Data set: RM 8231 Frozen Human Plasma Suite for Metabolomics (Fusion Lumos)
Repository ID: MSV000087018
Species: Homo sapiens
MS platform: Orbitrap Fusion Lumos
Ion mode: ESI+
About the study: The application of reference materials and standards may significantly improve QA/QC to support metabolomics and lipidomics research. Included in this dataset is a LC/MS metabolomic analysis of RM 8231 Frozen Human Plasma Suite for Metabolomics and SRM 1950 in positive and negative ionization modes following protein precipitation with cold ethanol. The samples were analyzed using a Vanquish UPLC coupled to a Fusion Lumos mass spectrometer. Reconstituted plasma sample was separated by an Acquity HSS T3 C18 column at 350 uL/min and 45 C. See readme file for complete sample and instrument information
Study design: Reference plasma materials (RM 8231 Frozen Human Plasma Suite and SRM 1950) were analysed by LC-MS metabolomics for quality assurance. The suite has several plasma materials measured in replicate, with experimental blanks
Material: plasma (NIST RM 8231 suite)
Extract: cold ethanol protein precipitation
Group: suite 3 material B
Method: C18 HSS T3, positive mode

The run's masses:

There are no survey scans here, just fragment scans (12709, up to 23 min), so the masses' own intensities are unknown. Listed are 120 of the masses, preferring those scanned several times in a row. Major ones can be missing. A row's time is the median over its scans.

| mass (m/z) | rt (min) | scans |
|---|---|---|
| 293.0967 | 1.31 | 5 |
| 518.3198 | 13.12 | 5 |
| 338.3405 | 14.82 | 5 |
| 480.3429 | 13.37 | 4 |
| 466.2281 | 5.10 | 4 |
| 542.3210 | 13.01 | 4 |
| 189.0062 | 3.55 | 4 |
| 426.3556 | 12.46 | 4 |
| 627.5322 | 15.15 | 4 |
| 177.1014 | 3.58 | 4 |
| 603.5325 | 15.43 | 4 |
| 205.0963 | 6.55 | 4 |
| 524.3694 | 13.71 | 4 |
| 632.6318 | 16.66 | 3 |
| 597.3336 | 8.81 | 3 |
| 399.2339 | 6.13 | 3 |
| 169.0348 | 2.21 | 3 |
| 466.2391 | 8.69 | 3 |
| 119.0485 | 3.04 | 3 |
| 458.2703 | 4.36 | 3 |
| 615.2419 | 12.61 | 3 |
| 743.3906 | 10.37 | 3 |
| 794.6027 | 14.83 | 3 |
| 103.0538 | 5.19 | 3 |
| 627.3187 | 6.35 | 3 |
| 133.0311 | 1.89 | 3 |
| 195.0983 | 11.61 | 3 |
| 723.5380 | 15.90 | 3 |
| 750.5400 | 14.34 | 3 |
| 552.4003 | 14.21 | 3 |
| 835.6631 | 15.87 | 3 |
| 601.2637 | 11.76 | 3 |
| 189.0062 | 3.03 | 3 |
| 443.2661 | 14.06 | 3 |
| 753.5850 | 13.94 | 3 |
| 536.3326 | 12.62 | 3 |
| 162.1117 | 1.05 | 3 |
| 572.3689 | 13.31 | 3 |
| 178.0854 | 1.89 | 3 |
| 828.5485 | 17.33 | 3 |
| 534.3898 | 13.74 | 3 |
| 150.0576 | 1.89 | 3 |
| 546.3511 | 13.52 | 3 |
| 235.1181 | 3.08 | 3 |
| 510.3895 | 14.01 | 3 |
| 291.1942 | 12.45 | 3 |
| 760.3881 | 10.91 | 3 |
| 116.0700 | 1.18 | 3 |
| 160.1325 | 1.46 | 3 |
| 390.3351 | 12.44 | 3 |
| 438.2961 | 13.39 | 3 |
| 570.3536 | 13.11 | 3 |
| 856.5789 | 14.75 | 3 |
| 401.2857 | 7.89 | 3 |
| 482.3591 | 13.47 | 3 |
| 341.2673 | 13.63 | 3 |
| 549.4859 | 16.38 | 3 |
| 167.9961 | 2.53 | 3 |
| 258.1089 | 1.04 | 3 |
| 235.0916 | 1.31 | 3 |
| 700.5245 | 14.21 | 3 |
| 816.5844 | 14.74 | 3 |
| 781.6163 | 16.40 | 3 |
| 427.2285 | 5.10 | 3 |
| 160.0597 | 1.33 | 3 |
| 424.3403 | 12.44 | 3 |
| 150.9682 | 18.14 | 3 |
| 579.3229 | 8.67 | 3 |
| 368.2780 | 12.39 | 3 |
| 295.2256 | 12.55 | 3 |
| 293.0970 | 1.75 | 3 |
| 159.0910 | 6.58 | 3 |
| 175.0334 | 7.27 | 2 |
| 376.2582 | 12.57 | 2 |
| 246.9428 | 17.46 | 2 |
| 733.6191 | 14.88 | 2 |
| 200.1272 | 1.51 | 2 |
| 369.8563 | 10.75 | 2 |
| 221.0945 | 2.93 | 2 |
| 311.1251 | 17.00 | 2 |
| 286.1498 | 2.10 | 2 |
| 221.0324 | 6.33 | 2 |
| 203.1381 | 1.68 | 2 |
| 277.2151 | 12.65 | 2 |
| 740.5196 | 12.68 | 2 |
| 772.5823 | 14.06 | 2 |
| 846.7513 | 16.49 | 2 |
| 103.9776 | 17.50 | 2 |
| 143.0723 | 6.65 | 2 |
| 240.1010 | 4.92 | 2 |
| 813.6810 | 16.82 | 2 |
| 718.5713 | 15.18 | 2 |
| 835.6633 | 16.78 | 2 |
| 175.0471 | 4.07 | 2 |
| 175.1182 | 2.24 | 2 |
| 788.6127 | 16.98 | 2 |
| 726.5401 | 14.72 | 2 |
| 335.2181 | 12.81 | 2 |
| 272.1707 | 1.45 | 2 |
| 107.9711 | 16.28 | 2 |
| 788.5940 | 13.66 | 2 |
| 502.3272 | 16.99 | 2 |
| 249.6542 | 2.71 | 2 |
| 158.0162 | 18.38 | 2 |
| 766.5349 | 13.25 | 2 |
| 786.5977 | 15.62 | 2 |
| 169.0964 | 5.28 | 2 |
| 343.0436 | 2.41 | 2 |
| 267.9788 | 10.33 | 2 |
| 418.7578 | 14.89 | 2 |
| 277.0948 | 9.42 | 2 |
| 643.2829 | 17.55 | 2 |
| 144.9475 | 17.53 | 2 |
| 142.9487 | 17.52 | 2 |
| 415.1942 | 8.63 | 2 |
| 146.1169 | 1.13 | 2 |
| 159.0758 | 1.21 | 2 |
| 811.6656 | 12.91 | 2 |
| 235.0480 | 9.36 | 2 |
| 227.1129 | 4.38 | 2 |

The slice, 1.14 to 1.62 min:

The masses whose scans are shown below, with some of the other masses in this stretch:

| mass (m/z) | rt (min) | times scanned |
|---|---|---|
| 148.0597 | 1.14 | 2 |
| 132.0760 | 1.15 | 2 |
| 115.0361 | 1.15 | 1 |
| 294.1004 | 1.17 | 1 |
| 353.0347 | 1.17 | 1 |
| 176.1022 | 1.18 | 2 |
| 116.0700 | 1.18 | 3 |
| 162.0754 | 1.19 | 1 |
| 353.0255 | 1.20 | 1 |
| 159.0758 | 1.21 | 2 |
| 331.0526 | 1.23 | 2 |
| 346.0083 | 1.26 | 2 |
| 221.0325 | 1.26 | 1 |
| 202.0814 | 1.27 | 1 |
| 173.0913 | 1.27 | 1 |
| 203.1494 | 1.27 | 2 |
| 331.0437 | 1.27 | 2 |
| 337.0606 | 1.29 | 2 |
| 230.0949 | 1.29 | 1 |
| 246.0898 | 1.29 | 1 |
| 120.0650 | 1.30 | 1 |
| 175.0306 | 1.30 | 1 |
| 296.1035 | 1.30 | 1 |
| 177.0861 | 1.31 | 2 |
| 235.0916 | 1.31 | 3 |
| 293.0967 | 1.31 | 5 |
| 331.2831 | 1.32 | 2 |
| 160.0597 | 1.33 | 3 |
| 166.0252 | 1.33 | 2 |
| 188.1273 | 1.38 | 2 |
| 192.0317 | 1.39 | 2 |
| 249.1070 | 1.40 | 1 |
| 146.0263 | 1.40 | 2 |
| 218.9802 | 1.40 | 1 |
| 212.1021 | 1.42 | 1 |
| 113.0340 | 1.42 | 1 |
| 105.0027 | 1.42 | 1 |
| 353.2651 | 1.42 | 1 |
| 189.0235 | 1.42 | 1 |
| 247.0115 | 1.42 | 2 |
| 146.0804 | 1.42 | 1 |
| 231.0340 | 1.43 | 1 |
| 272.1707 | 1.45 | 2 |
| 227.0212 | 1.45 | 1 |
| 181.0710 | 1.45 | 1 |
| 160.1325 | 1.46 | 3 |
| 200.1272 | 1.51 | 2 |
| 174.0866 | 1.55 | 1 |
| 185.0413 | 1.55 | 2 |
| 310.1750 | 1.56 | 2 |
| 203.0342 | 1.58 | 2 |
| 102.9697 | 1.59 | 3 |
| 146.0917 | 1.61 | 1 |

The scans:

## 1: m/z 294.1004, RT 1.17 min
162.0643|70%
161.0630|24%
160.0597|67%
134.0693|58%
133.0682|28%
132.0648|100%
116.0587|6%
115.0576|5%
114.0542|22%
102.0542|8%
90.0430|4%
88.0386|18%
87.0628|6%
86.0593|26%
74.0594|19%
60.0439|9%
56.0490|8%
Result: Likely EDTA, O=C(O)CN(CCN(CC(=O)O)CC(=O)O)CC(=O)O (C10H16N2O8, [M+H]+). The selected precursor is its M+1 isotope peak. Confidence 0.72.

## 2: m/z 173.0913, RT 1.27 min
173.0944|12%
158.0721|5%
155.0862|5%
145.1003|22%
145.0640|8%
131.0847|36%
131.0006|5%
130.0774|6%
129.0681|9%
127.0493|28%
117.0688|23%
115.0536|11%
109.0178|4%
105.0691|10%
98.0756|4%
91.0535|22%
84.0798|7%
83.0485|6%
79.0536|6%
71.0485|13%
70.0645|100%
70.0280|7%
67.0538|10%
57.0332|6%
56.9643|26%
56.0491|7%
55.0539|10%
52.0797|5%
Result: C7H13N2O3+; most likely C7H12N2O3 as [M+H]+. No structure assigned. Confidence 0.90.
Fragment ions: 55.0539 = C4H7+; 56.0491 = C3H6N+; 57.0332 = C3H5O+; 67.0538 = C5H7+; 70.0280 = C3H4NO+; 70.0645 = C4H8N+; 71.0485 = C4H7O+; 79.0536 = C6H7+ (loss of CH6N2O3); 83.0485 = C5H7O+ (loss of C2H6N2O2); 84.0798 = C5H10N+ (loss of C2H3NO3); 127.0493 = C5H7N2O2+ (loss of C2H6O)

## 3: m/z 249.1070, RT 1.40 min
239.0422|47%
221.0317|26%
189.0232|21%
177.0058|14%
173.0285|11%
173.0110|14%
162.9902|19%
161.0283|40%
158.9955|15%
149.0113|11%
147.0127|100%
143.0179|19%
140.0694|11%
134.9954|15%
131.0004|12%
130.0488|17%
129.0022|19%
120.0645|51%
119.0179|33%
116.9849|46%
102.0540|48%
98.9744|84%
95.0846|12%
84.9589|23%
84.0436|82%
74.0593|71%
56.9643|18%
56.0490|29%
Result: The ion is C9H17N2O6+. Much of the strong signal is not assigned to this ion.

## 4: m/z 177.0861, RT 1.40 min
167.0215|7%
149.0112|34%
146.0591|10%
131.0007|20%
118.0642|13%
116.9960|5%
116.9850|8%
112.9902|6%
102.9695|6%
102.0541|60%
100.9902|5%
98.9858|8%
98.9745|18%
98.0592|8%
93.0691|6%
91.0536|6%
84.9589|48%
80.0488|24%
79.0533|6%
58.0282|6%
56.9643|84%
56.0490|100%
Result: C6H13N2O4+; most likely C6H12N2O4 as [M+H]+. No structure assigned. Much of the strong signal is not assigned to this ion.

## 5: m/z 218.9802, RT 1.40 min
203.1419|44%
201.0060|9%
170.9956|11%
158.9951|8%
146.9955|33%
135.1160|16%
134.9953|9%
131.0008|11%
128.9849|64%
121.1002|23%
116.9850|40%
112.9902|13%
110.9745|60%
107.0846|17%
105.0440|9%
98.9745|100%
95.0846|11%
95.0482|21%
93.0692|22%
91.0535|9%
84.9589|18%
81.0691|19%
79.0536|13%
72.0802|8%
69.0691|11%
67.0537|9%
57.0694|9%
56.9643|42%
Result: Probably not a sample metabolite as such: calcium adduct ion, CaC5H7O7+. Confidence 0.52.

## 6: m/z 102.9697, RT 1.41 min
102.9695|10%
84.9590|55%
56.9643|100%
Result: Probably not a sample metabolite as such: calcium adduct ion, CaCH3O3+. Confidence 0.91.

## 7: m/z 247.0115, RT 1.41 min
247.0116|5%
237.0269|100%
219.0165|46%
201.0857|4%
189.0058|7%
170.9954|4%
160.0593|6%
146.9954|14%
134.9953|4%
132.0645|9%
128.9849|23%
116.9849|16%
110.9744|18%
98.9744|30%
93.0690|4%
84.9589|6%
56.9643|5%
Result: Probably not a sample metabolite as such: calcium adduct ion, CaC7H11O7+. Confidence 0.86.

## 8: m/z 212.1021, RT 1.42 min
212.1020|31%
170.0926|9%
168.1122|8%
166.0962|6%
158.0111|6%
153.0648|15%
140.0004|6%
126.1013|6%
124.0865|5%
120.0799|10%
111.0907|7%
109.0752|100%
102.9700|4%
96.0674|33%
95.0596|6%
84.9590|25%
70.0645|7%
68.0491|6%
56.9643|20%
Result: Likely N-Acetyl-3-methylhistidine, CC(=O)NC(Cc1cncn1C)C(=O)O (C9H13N3O3, [M+H]+). Confidence 0.75.
Candidates for C9H13N3O3 [M+H]+, with the chance of each: N-Acetyl-3-methylhistidine, CC(=O)NC(Cc1cncn1C)C(=O)O, p=0.75; other, p=0.25
Fragment ions: 68.0491 = C4H6N+; 70.0645 = C4H8N+; 95.0596 = C5H7N2+; 109.0752 = C6H9N2+; 111.0907 = C6H11N2+; 120.0799 = C8H10N+ (loss of CH4N2O3); 124.0865 = C6H10N3+ (loss of C3H4O3); 126.1013 = C6H12N3+ (loss of C3H2O3); 153.0648 = C7H9N2O2+ (loss of C2H5NO); 166.0962 = C8H12N3O+ (loss of CH2O2); 168.1122 = C8H14N3O+ (loss of CO2); 212.1020 = C9H14N3O3+ precursor

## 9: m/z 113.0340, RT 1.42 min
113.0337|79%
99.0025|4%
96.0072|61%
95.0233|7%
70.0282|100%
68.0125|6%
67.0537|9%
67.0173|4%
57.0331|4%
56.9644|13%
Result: [M+H]+ of C4H4N2O2; best candidate, uncertain: Uracil, O=c1cc[nH]c(=O)[nH]1. Confidence 0.61.
Candidates for C4H4N2O2 [M+H]+, with the chance of each: Uracil, O=c1cc[nH]c(=O)[nH]1, p=0.61; other, p=0.39
Fragment ions: 57.0331 = C3H5O+ (loss of CN2O); 68.0125 = C3H2NO+ (loss of CH3NO); 70.0282 = C3H4NO+ (loss of HNCO); 95.0233 = C4H3N2O+ (loss of H2O); 96.0072 = C4H2NO2+ (loss of NH3); 113.0337 = C4H5N2O2+ precursor

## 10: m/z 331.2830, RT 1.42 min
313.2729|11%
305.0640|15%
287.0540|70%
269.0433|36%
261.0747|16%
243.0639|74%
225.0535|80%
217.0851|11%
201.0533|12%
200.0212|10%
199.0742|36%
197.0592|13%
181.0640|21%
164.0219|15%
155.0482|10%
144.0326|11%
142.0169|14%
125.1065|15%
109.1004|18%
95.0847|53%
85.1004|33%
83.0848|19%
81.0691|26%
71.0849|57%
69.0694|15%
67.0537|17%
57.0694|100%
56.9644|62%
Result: A weak lead: MG 16:0, C19H38O4, [M+H]+. Much of the strong signal is not assigned to this ion.

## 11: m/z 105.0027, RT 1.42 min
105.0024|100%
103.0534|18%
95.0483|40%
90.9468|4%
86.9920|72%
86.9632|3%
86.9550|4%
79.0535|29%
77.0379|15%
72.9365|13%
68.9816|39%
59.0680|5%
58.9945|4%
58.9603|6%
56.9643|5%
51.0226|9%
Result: Neutral losses: H2O to 86.9920, 2 H2O to 68.9816.

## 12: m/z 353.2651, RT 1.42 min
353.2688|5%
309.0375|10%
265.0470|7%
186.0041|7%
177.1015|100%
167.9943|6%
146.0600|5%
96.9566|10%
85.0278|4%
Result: The ion is C19H38NaO4+. This ion alone may not settle the call. Much of the strong signal is not assigned to this ion.

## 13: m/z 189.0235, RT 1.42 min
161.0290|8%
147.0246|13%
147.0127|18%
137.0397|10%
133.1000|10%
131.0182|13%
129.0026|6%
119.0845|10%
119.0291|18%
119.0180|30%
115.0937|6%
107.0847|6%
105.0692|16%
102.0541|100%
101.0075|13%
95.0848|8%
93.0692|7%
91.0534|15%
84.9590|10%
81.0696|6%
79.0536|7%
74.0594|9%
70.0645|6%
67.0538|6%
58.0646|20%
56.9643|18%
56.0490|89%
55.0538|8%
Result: Neutral losses: C2H2O to 147.0127.

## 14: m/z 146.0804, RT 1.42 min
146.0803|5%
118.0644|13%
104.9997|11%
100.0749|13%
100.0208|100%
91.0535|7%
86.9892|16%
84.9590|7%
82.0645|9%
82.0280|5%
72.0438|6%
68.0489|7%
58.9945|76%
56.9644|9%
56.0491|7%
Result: Best ion formula, uncertain: C6H12NO3+. Much of the strong signal is not assigned to this ion.

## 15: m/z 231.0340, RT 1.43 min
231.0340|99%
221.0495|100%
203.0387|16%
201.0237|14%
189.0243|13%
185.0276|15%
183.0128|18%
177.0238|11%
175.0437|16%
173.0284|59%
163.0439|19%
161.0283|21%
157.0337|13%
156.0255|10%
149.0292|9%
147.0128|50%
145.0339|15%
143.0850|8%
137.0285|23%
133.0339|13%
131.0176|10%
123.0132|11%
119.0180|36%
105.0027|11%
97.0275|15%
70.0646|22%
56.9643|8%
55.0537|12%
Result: Neutral losses: CO to 203.0387, CH2O to 201.0237, CH2O2 to 185.0276, C3H2O3 to 145.0339.

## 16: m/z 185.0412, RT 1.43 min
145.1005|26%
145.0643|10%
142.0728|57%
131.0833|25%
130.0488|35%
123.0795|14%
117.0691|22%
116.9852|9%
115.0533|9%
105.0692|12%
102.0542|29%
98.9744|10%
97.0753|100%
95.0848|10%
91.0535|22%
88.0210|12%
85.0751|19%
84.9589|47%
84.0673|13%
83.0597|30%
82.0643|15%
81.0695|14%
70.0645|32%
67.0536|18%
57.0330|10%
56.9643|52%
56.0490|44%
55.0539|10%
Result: Small ions: 57.0330 C3H5O+, 55.0539 C4H7+.

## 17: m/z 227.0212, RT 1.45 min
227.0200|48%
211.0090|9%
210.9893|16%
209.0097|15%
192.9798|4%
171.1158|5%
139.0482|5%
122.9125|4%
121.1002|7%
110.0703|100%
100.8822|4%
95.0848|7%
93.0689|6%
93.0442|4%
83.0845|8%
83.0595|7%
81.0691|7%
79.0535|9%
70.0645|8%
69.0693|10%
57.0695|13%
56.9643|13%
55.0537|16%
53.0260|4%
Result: Neutral losses: H2O to 209.0097. Small ions: 83.0595 C4H7N2+, 79.0535 C6H7+, 69.0693 C5H9+, 57.0695 C4H9+, 55.0537 C4H7+.

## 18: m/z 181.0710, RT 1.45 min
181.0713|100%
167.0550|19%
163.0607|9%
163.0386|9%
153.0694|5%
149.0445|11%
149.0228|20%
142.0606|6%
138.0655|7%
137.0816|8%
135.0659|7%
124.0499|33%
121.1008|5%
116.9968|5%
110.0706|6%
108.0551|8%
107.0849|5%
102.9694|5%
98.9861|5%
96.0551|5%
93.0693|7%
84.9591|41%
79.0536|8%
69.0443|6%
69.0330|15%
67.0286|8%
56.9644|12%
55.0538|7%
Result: C7H9N4O2+; most likely C7H8N4O2 as [M+H]+. No structure assigned. Confidence 0.73. Likely class: Imidazopyrimidines.
Candidates for C7H8N4O2 [M+H]+, with the chance of each: Paraxanthine, Cn1c(O)nc2ncn(C)c2c1=O, p=0.22; Theophylline, Cn1c(=O)c2[nH]cnc2n(C)c1=O, p=0.15; Theobromine, Cn1cnc2c1c(=O)[nH]c(=O)n2C, p=0.05; other, p=0.58
Fragment ions: 55.0538 = C4H7+; 67.0286 = C3H3N2+; 69.0330 = C4H5O+; 69.0443 = C3H5N2+; 96.0551 = C4H6N3+ (loss of C3H3NO2); 108.0551 = C5H6N3+ (loss of C2H3NO2); 110.0706 = C5H8N3+ (loss of C2HNO2); 124.0499 = C5H6N3O+ (loss of C2H3NO); 135.0659 = C6H7N4+ (loss of CH2O2); 137.0816 = C6H9N4+ (loss of CO2); 138.0655 = C6H8N3O+ (loss of HNCO); 142.0606 = C5H8N3O2+ (loss of C2HN); 149.0445 = C6H5N4O+ (loss of CH4O); 163.0607 = C7H7N4O+ (loss of H2O); 167.0550 = C6H7N4O2+ (loss of CH2); 181.0713 = C7H9N4O2+ precursor

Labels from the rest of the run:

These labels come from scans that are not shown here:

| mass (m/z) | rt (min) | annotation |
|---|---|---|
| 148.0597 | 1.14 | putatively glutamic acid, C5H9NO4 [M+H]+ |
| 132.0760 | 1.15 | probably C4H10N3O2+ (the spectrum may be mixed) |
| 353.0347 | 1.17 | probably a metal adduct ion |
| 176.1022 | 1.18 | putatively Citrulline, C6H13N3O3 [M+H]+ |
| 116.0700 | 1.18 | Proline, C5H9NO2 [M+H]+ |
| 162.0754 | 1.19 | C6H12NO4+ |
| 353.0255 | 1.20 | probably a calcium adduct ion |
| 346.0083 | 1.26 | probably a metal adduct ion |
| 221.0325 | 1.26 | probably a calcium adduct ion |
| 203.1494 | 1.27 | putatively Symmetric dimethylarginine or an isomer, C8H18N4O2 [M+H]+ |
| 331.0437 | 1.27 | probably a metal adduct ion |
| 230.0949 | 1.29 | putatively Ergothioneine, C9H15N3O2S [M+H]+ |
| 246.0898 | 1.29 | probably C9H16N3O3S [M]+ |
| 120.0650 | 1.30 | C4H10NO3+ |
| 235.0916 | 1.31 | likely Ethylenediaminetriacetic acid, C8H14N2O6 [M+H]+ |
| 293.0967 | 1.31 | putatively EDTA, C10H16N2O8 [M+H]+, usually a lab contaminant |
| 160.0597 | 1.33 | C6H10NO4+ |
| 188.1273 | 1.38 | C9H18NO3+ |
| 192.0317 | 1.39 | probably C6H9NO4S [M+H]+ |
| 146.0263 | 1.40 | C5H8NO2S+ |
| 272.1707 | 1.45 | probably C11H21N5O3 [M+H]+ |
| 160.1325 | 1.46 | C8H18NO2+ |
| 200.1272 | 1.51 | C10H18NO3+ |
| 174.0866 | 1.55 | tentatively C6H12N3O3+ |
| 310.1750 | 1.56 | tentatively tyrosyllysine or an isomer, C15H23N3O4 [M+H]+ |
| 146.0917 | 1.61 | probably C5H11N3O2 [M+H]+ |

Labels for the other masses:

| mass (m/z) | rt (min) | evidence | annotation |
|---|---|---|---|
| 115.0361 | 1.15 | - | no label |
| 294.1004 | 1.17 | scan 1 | perhaps an isotope peak of C10H17N2O8+ |
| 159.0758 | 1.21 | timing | probably [M+H-NH3]+ of the molecule that gives 176.1022 (putatively Citrulline) |
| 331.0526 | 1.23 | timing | probably [M+K]+ of the molecule that gives 293.0967 (putatively EDTA), usually a lab contaminant |
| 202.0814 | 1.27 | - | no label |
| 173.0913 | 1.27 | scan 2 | probably C7H12N2O3 [M+H]+ |
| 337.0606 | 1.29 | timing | probably [M+2Na-H]+ of the molecule that gives 293.0967 (putatively EDTA), usually a lab contaminant |
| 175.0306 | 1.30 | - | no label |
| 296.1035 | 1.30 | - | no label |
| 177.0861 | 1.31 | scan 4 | probably C6H12N2O4 [M+H]+ (the spectrum may be mixed) |
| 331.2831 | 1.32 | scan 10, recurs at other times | tentatively MG 16:0, C19H38O4 [M+H]+ (the spectrum may be mixed) (perhaps background, or a peak's tail) |
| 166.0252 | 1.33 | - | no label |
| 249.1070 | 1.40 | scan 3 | probably C9H17N2O6+ (the spectrum may be mixed) |
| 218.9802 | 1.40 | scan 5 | probably a calcium adduct ion |
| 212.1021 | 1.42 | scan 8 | likely N-Acetyl-3-methylhistidine, C9H13N3O3 [M+H]+ |
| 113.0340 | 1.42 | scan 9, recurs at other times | tentatively Uracil, C4H4N2O2 [M+H]+ (perhaps background, or a peak's tail) |
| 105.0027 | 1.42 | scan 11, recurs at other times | no label (perhaps background, or a peak's tail) |
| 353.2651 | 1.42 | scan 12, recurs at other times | probably C19H38NaO4+ (the spectrum may be mixed) (perhaps background, or a peak's tail) |
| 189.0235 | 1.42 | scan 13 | no label |
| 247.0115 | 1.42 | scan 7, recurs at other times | probably a calcium adduct ion (perhaps background, or a peak's tail) |
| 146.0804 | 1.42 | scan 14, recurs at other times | tentatively C6H12NO3+ (the spectrum may be mixed) (perhaps background, or a peak's tail) |
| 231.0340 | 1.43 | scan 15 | no label |
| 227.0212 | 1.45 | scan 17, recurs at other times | no label (perhaps background, or a peak's tail) |
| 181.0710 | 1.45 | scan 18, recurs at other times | probably C7H8N4O2 [M+H]+ (perhaps background, or a peak's tail) |
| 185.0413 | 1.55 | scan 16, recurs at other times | no label (perhaps background, or a peak's tail) |
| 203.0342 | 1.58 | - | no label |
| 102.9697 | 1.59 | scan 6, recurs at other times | probably a calcium adduct ion (perhaps background, or a peak's tail) |

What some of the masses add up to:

- At 1.18 min, 2 masses probably come from one molecule, putatively Citrulline (C6H13N3O3): 176.1022 [M+H]+ and 159.0758 [M+H-NH3]+.
- At 1.31 min, 3 masses probably come from one molecule, putatively EDTA (C10H16N2O8), usually a lab contaminant: 293.0967 [M+H]+, 331.0526 [M+K]+ and 337.0606 [M+2Na-H]+.